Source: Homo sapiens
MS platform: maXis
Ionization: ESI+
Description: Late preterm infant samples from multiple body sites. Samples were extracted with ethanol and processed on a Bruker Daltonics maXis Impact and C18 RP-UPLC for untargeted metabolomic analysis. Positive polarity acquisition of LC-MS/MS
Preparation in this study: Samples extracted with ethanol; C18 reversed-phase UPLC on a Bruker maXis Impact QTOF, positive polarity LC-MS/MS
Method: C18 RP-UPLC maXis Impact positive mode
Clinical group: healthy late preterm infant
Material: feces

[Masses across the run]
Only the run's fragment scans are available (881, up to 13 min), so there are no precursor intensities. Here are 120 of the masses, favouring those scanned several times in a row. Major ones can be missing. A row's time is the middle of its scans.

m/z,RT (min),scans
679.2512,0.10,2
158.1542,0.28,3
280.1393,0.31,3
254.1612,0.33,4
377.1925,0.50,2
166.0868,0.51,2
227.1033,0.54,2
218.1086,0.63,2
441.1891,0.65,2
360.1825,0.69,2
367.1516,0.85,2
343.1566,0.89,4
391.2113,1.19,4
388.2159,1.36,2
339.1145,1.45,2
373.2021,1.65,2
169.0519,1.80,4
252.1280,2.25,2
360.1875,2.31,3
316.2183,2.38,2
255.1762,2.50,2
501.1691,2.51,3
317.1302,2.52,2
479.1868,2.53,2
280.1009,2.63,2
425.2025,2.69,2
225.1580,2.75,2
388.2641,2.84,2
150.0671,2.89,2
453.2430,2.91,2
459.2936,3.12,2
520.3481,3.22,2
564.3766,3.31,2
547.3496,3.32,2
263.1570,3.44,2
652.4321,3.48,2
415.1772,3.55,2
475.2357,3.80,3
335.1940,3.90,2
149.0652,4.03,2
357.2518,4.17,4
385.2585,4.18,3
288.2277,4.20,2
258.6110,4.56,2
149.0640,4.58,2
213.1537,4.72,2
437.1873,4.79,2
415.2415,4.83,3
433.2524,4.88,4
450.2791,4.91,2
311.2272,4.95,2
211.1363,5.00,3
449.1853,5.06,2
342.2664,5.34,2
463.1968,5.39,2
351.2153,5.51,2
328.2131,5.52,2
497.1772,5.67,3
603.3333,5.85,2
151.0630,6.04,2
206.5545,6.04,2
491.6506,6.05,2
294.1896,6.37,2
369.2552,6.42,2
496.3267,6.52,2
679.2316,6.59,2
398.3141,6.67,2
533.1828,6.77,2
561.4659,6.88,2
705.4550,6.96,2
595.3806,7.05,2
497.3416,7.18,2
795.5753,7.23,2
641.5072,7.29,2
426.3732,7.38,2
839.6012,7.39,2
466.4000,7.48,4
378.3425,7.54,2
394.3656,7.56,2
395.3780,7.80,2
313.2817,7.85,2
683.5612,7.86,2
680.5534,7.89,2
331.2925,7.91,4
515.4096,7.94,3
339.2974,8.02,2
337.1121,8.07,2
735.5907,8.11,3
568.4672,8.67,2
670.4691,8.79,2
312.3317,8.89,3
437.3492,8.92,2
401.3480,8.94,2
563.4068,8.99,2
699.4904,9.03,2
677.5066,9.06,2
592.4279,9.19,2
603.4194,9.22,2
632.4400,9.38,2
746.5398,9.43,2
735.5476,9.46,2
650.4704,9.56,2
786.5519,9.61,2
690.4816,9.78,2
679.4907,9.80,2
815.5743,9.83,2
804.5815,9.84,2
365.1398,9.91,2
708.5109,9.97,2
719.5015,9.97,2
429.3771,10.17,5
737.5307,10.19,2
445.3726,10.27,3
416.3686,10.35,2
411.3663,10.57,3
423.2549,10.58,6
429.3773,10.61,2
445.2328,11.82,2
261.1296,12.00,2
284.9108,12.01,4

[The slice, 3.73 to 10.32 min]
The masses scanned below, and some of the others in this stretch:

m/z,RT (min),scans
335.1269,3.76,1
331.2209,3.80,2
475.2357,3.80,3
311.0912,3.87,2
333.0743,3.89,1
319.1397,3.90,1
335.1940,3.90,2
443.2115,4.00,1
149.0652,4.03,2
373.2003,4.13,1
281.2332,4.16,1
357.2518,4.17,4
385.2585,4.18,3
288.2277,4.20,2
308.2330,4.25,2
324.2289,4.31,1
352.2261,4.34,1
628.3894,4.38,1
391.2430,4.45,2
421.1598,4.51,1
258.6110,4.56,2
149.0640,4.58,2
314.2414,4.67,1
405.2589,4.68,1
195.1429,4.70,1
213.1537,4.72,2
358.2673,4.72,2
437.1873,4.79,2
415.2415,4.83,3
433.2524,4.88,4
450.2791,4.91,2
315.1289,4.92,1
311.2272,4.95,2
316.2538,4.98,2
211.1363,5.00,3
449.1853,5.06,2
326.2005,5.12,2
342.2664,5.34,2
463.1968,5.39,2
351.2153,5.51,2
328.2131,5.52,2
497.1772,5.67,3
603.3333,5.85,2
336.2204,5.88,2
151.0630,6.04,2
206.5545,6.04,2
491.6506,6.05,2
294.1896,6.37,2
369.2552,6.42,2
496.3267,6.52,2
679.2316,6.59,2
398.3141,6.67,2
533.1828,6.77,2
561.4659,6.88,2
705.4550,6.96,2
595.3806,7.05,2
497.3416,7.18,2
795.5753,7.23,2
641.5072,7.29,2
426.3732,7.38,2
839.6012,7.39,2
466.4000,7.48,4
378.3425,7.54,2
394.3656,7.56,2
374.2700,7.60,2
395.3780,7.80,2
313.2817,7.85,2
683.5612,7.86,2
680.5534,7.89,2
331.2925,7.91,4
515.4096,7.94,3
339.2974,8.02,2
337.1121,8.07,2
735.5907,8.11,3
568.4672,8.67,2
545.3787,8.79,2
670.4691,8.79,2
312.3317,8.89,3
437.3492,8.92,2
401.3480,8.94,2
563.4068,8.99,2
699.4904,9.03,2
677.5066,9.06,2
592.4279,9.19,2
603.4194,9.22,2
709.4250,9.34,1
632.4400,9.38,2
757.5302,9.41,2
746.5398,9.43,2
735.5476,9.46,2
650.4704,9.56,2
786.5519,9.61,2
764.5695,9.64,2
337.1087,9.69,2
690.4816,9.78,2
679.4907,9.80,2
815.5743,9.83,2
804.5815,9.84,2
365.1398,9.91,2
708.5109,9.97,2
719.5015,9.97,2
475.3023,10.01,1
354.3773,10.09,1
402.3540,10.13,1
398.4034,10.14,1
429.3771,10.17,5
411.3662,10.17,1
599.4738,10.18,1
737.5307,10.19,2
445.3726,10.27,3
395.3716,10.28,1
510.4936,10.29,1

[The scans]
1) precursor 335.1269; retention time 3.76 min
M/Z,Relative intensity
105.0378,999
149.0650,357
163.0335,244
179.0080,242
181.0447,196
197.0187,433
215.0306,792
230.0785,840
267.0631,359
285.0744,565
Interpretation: Precursor loses C5H8 to 267.0631. Ranked ion formulas (unconfirmed): C13H23N2O6S+, score 0.11. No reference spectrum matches.

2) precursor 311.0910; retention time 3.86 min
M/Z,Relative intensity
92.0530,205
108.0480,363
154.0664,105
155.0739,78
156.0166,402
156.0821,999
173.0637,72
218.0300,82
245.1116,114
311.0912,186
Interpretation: No formula scored well. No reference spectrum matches. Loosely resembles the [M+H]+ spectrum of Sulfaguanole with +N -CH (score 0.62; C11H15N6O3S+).

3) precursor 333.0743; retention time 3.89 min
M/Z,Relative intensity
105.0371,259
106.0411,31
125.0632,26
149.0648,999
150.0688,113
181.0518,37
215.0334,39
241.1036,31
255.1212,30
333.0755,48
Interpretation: Ranked ion formulas (unconfirmed): C12H17N2O7S+, score 0.14. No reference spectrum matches.

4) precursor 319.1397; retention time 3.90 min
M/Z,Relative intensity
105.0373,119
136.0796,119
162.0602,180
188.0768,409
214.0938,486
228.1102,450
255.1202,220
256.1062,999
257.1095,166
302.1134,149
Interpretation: Ion C15H19N4O4+, likely [M+H]+ of C15H18N4O4; structure open. This scan alone may not settle the call. Confidence 0.80.
Peaks: m/z 302.1134 C15H16N3O4+ loss of NH3; m/z 256.1062 C14H14N3O2+ loss of CH5NO2

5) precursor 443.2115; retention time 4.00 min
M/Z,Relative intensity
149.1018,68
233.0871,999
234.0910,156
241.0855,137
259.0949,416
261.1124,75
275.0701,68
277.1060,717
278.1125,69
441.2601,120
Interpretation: Ranked ion formulas (unconfirmed): C23H31N4O3S+, score 0.08. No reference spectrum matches.

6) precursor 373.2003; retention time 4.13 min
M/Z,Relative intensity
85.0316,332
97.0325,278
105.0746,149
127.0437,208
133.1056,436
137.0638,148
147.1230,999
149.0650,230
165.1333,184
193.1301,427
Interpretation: Tentative composition C20H30NaO5+. Another ion of the same compound would help confirm this. Some main peaks are unassigned, so the spectrum may be mixed.

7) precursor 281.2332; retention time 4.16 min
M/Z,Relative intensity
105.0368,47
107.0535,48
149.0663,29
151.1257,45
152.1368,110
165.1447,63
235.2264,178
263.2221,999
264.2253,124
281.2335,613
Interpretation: Precursor loses H2O to 263.2221, CH2O2 to 235.2264. Ranked ion formulas (unconfirmed): C15H29N4O+, score 0.24. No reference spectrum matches.

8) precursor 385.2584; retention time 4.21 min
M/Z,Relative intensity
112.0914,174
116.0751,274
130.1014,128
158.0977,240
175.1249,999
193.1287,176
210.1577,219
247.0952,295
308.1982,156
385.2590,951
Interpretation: Ion C17H33N6O4+, likely [M+H]+ of C17H32N6O4; structure open. Confidence 0.77.
Peaks: m/z 385.2590 C17H33N6O4+ (precursor); m/z 308.1982 C16H26N3O3+ loss of CH7N3O; m/z 210.1577 C6H20N5O3+; m/z 193.1287 C6H17N4O3+; m/z 175.1249 C11H15N2+; m/z 158.0977 C11H12N+

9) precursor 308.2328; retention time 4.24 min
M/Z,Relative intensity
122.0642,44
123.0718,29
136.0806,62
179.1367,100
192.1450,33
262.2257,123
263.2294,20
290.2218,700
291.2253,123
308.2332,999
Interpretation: Precursor loses H2O to 290.2218, CH2O2 to 262.2257. Ranked ion formulas (unconfirmed): C17H30N3O2+, score 0.59. The first would be C17H29N3O2 as [M+H]+. Under C17H30N3O2+: fragments: 290.2218 C17H28N3O+, 262.2257 C16H28N3+. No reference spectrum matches.

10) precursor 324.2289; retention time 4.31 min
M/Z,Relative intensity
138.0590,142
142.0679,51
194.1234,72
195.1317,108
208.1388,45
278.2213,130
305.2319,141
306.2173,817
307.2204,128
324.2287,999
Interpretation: Precursor loses H2O to 306.2173, CH2O2 to 278.2213. No formula scored well. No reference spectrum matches.

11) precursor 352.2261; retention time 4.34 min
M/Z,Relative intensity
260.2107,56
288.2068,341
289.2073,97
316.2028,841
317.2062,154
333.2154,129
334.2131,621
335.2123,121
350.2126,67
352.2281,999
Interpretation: Precursor loses H2O to 334.2131, 2 H2O to 316.2028. Ranked ion formulas (unconfirmed): C18H30N3O4+, score 0.20. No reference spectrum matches.

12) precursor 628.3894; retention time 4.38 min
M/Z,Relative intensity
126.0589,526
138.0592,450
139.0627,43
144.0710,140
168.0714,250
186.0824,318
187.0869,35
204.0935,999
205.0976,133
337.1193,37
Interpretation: Ranked ion formulas (unconfirmed): C33H60NO6P2+, score 0.10. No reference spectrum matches.

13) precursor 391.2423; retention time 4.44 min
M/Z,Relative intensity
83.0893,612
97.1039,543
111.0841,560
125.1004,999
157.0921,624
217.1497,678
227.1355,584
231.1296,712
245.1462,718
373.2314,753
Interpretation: Tentative composition C21H36NaO5+. Another ion of the same compound would help confirm this. Some main peaks are unassigned, so the spectrum may be mixed.

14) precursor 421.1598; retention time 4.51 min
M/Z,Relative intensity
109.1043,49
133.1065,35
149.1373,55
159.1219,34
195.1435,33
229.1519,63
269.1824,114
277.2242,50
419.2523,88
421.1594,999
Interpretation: Tentative composition C23H26NaO6+. Another ion of the same compound would help confirm this.

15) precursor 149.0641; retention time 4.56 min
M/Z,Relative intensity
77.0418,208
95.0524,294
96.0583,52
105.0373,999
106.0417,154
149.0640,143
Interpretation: Ranked ion formulas (unconfirmed): C6H13O2S+, score 0.14. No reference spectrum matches.

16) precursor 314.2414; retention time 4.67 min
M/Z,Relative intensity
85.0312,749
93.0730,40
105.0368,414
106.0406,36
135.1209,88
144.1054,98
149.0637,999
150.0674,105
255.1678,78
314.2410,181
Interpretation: Tentative composition C18H33O4+. The selected precursor is its M+1 isotope peak.

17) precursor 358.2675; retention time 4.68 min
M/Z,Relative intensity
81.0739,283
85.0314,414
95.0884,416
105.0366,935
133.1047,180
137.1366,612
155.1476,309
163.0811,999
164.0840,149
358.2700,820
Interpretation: No formula scored well. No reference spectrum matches.

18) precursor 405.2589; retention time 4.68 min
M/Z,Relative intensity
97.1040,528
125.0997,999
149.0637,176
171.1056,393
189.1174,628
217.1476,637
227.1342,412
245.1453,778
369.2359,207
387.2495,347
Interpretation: Precursor loses H2O to 387.2495, 2 H2O to 369.2359. No formula scored well. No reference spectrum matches.

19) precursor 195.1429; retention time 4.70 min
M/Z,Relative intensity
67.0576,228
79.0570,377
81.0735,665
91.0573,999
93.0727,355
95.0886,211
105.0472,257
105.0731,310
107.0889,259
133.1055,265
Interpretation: No formula scored well. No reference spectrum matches.

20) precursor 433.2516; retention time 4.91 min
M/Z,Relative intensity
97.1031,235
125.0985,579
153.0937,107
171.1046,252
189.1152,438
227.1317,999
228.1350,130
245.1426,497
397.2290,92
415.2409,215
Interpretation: Precursor loses H2O to 415.2409. By mass alone: 97.1031 C7H13+. No formula scored well. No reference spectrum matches.

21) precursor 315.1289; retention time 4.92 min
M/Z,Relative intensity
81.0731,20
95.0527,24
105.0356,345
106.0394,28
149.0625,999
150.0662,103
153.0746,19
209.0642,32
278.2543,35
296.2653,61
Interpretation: Ranked ion formulas (unconfirmed): C16H19N4OS+, score 0.14. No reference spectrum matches.

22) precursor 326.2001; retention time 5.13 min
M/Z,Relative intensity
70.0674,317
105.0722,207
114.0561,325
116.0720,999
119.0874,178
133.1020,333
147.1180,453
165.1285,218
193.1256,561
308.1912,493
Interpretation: Ion C17H28NO5+, likely [M+H]+ of C17H27NO5; structure open. Confidence 0.84. Class: Carboxylic acids and derivatives. This scan alone may not settle the call.
Peaks: m/z 165.1285 C11H17O+; m/z 147.1180 C11H15+; m/z 133.1020 C10H13+; m/z 119.0874 C9H11+; m/z 116.0720 C5H10NO2+; m/z 114.0561 C5H8NO2+

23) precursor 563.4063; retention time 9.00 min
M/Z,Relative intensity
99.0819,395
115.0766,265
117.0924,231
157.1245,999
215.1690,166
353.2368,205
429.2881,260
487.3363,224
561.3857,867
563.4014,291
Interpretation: By mass alone: 157.1245 C9H17O2+. Ranked ion formulas (unconfirmed): C32H55N2O6+, score 0.13. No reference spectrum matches.

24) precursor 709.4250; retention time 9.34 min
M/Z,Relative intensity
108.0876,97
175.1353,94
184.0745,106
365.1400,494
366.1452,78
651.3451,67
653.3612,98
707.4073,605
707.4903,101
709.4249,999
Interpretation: Precursor loses C4H8 to 653.3612. No formula scored well. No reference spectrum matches.

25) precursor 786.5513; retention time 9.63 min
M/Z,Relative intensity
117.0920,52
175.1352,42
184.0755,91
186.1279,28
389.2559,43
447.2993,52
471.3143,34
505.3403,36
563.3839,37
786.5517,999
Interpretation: Tentative composition C44H78NNaO7P+. Another ion of the same compound would help confirm this. Confidence 0.75.
Peaks: m/z 786.5517 C44H78NNaO7P+ (precursor); m/z 117.0920 C6H13O2+

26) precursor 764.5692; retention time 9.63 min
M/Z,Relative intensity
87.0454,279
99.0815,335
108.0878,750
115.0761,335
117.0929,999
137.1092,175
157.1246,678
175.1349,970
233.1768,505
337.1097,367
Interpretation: Tentatively the lipid PC O-36:6 (C44H78NO7P, [M+H]+). This scan alone may not settle the call. Confidence 0.53.
Peaks: m/z 233.1768 C12H25O4+; m/z 175.1349 C9H19O3+; m/z 117.0929 C6H13O2+; m/z 115.0761 C6H11O2+; m/z 99.0815 C6H11O+; m/z 87.0454 C4H7O2+

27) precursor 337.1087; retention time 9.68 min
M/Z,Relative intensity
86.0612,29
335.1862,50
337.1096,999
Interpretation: Tentative composition C18H18NaO5+. This scan alone may not settle the call.

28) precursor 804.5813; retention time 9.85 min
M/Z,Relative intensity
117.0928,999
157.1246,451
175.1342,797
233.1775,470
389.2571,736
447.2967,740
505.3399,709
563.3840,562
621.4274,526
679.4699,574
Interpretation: By mass alone: 117.0928 C6H13O2+. No formula scored well. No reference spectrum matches.

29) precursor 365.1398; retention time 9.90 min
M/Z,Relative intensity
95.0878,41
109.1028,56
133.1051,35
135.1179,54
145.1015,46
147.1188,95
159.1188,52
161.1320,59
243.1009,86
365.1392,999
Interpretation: Tentative composition C20H22NaO5+. This scan alone may not settle the call. Confidence 0.68.
Peaks: m/z 365.1392 C20H22NaO5+ (precursor); m/z 159.1188 C12H15+; m/z 147.1188 C11H15+; m/z 145.1015 C11H13+; m/z 135.1179 C10H15+; m/z 109.1028 C8H13+

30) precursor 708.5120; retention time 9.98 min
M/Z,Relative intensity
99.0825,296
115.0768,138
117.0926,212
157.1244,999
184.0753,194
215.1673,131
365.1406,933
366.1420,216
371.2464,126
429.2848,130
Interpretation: By mass alone: 157.1244 C9H17O2+, 99.0825 C6H11O+. No formula scored well. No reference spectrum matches.

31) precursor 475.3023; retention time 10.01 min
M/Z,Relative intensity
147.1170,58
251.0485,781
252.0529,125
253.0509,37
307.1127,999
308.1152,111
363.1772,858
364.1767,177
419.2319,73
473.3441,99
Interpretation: Ion C28H44O4P+, likely [M+H]+ of C28H43O4P; structure open.

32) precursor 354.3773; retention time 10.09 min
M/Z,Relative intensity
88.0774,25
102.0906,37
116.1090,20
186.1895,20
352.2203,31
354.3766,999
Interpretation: Ion C23H48NO+, likely [M+H]+ of C23H47NO; structure open. This scan alone may not settle the call. Confidence 0.87.
Ranked candidates for C23H47NO [M+H]+: N,N-dimethylhenicosanamide, CCCCCCCCCCCCCCCCCCCCC(=O)N(C)C 9%; N-methyldocosanamide, CCCCCCCCCCCCCCCCCCCCCC(=O)NC 3%; none of these 88%
Peaks: m/z 354.3766 C23H48NO+ (precursor); m/z 116.1090 C6H14NO+; m/z 102.0906 C5H12NO+; m/z 88.0774 C4H10NO+

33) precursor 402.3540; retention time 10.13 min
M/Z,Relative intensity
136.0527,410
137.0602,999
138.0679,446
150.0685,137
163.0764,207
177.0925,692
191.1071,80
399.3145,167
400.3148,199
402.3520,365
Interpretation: Ranked ion formulas (unconfirmed): C23H48NO4+, score 0.14. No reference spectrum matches.

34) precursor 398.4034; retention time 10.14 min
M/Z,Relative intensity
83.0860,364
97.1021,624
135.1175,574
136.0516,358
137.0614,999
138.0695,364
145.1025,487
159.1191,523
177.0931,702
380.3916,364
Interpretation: Ion formula C25H52NO2+; adduct and structure open. This scan alone may not settle the call. Confidence 0.91.
Peaks: m/z 380.3916 C25H50NO+ loss of H2O; m/z 135.1175 C10H15+; m/z 97.1021 C7H13+; m/z 83.0860 C6H11+

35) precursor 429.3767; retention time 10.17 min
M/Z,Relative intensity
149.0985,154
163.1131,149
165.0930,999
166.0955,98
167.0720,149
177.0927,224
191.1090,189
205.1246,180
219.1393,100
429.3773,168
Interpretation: Ion C29H49O2+, likely [M+H]+ of C29H48O2; structure open. This scan alone may not settle the call. Confidence 0.78.
Ranked candidates for C29H48O2 [M+H]+: Cc1c(C)c2c(c(C)c1O)CCC(C)(C=CCC(C)CCCC(C)CCCC(C)C)O2 17%; Cc1c(C)c2c(c(C)c1O)CCC(C)(CCCC(C)CCCC(C)CCC1CC1C)O2 5%; C=C(C)C(CCC(C)CCCC(C)C)CCC1(C)CCc2c(C)c(O)c(C)c(C)c2O1 4%; CCCCCCCCCCCCCC=CCC1(C)CCc2c(C)c(O)c(C)c(C)c2O1 3%; none of these 71%
Peaks: m/z 429.3773 C29H49O2+ (precursor); m/z 219.1393 C14H19O2+; m/z 205.1246 C13H17O2+; m/z 191.1090 C12H15O2+; m/z 177.0927 C11H13O2+; m/z 165.0930 C10H13O2+; m/z 163.1131 C11H15O+

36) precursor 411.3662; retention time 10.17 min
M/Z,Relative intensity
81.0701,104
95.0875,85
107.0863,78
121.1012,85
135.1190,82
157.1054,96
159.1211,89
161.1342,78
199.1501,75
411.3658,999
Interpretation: Ion formula C29H47O+; adduct and structure open. Confidence 0.95. Class: Steroids and steroid derivatives. This scan alone may not settle the call.
Ranked candidates for C29H46O [M+H]+: Stigmasta-3,5-dien-7-one, CCC(CCC(C)C1CCC2C3C(=O)C=C4C=CCCC4(C)C3CCC12C)C(C)C 29%; CCC(CCC(C)C1CCC2C3=CC=C4CC(O)C=CC4(C)C3CCC21C)C(C)C 9%; CCC(CCC(C)C1CCC2C3CC(=O)C4=CC=CCC4(C)C3CCC12C)C(C)C 3%; C=C1CCC(O)CC1=CC=C1CCCC2(C)C1CCC2C(C)C=CC(CC)C(C)C 3%; none of these 56%
Peaks: m/z 411.3658 C29H47O+ (precursor); m/z 199.1501 C15H19+; m/z 161.1342 C12H17+; m/z 135.1190 C10H15+; m/z 121.1012 C9H13+; m/z 107.0863 C8H11+; m/z 95.0875 C7H11+; m/z 81.0701 C6H9+

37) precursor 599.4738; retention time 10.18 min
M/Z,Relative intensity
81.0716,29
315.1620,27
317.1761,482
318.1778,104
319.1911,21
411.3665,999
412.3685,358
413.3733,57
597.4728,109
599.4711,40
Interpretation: Ion C38H63O5+, likely [M+H]+ of C38H62O5; structure open. Confidence 0.73.
Ranked candidates for C38H62O5 [M+H]+: CCC(CCC(C)C1CCC2C3C(=O)C=C4CC(OC(=O)CCCCCCCC(=O)O)CCC4(C)C3CCC12C)C(C)C (in silico) 15%; none of these 85%
Peaks: m/z 599.4711 C38H63O5+ (precursor); m/z 411.3665 C29H47O+; m/z 317.1761 C19H25O4+

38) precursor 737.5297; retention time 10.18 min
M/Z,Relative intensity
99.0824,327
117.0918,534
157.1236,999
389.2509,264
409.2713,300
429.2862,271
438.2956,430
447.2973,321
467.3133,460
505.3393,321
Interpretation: Tentatively the lipid SM 36:6;O3 (C41H73N2O7P, [M+H]+). This scan alone may not settle the call. Confidence 0.60.
Peaks: m/z 447.2973 C22H44N2O5P+; m/z 438.2956 C21H45NO6P+; m/z 157.1236 C9H17O2+; m/z 117.0918 C6H13O2+; m/z 99.0824 C6H11O+

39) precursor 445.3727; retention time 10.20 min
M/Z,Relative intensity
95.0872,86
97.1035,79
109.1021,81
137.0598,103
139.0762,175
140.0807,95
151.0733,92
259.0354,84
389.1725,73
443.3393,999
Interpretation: Tentative composition C29H49O3+. This scan alone may not settle the call. Some main peaks are unassigned, so the spectrum may be mixed.

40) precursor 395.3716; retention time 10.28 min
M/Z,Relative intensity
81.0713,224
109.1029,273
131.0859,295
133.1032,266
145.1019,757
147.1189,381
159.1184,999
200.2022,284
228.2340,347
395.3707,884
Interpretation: Ion C29H47+, likely [M+H-2H2O]+ of C29H50O2; structure open. This scan alone may not settle the call. Confidence 0.79.
Peaks: m/z 395.3707 C29H47+ (precursor); m/z 159.1184 C12H15+; m/z 147.1189 C11H15+; m/z 145.1019 C11H13+; m/z 133.1032 C10H13+; m/z 131.0859 C10H11+; m/z 109.1029 C8H13+; m/z 81.0713 C6H9+

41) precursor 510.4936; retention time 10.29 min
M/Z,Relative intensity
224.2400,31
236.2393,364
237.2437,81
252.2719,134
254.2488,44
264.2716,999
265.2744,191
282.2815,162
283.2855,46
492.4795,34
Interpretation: Tentatively the lipid Cer 32:1;O2 (C32H63NO3, [M+H]+). Confidence 0.59.
Peaks: m/z 282.2815 C18H36NO+; m/z 264.2716 C18H34N+; m/z 254.2488 C16H32NO+; m/z 252.2719 C17H34N+; m/z 236.2393 C16H30N+

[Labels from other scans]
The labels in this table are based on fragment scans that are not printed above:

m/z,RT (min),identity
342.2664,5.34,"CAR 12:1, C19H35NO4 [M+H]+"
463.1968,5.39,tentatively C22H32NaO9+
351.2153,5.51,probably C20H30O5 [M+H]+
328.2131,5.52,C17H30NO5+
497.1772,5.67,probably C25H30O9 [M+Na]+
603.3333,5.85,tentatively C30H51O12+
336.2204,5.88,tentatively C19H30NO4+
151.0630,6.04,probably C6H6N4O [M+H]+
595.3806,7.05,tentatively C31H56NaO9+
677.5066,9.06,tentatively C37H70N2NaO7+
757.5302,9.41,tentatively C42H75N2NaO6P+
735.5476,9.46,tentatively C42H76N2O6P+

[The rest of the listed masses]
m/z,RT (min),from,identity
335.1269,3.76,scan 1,not assigned
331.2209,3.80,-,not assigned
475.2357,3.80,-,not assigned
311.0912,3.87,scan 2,not assigned
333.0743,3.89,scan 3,not assigned
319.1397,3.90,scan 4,probably C15H18N4O4 [M+H]+
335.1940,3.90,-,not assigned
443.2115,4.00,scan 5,not assigned
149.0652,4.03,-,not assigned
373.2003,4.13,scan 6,tentatively C20H30NaO5+ (the spectrum may be mixed)
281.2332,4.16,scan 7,not assigned
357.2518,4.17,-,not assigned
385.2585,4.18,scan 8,probably C17H32N6O4 [M+H]+
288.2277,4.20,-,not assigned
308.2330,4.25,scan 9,not assigned
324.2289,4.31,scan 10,not assigned
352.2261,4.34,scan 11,not assigned
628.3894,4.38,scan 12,not assigned
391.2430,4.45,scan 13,tentatively C21H36NaO5+ (the spectrum may be mixed)
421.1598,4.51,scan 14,tentatively C23H26NaO6+
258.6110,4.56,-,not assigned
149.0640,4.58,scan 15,not assigned
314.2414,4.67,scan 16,perhaps an isotope peak of C18H33O4+
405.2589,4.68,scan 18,not assigned
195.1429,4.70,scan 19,not assigned
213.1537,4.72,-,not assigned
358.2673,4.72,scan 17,not assigned
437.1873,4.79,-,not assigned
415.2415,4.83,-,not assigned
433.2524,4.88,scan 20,not assigned
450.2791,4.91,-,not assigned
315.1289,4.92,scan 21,not assigned
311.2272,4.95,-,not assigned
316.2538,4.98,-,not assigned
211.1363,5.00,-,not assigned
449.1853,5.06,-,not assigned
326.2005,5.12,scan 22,probably C17H27NO5 [M+H]+
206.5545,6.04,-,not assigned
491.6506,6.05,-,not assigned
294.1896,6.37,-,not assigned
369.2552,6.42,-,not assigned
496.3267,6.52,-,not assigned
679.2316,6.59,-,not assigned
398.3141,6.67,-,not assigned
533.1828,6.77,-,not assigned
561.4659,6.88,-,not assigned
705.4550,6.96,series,"probably a PEG-type polymer or detergent, in a series 44.026 Da apart in neutral mass"
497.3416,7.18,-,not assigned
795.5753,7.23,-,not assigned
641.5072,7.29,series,"probably a PEG-type polymer or detergent, in a series 44.026 Da apart in neutral mass"
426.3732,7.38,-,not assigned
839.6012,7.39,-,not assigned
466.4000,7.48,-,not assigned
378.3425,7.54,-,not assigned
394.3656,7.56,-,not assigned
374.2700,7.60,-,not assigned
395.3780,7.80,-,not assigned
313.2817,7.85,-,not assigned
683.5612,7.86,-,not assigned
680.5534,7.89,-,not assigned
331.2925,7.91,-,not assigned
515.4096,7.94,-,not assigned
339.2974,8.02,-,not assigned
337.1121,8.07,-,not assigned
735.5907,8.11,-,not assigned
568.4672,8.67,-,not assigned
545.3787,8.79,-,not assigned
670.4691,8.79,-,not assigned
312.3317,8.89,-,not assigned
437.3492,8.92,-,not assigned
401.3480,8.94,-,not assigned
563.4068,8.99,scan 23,not assigned
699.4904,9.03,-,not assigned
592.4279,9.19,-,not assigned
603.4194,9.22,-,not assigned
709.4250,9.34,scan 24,not assigned
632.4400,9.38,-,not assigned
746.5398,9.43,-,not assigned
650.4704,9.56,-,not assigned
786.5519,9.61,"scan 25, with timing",probably [M+Na]+ of the molecule that gives 764.5695 (tentatively PC O-36:6)
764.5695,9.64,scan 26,"tentatively PC O-36:6, C44H78NO7P [M+H]+"
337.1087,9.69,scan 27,tentatively C18H18NaO5+
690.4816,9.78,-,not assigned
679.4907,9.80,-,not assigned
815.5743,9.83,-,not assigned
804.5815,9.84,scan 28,not assigned
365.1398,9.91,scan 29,tentatively C20H22NaO5+
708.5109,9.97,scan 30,not assigned
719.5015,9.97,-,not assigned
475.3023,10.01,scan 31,probably C28H43O4P [M+H]+
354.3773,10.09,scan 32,probably C23H47NO [M+H]+
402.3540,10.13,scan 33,not assigned
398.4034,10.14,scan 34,probably C25H52NO2+
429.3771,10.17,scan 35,probably C29H48O2 [M+H]+
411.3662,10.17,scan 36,probably C29H47O+
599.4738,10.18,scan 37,probably C38H62O5 [M+H]+
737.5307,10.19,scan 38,"tentatively SM 36:6;O3, C41H73N2O7P [M+H]+"
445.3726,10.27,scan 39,tentatively C29H49O3+ (the spectrum may be mixed)
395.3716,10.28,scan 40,probably C29H50O2 [M+H-2H2O]+
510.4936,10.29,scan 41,"tentatively Cer 32:1;O2, C32H63NO3 [M+H]+"

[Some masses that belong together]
- At 9.64 min, 2 masses probably come from one molecule, tentatively PC O-36:6 (C44H78NO7P): 764.5695 [M+H]+ and 786.5519 [M+Na]+.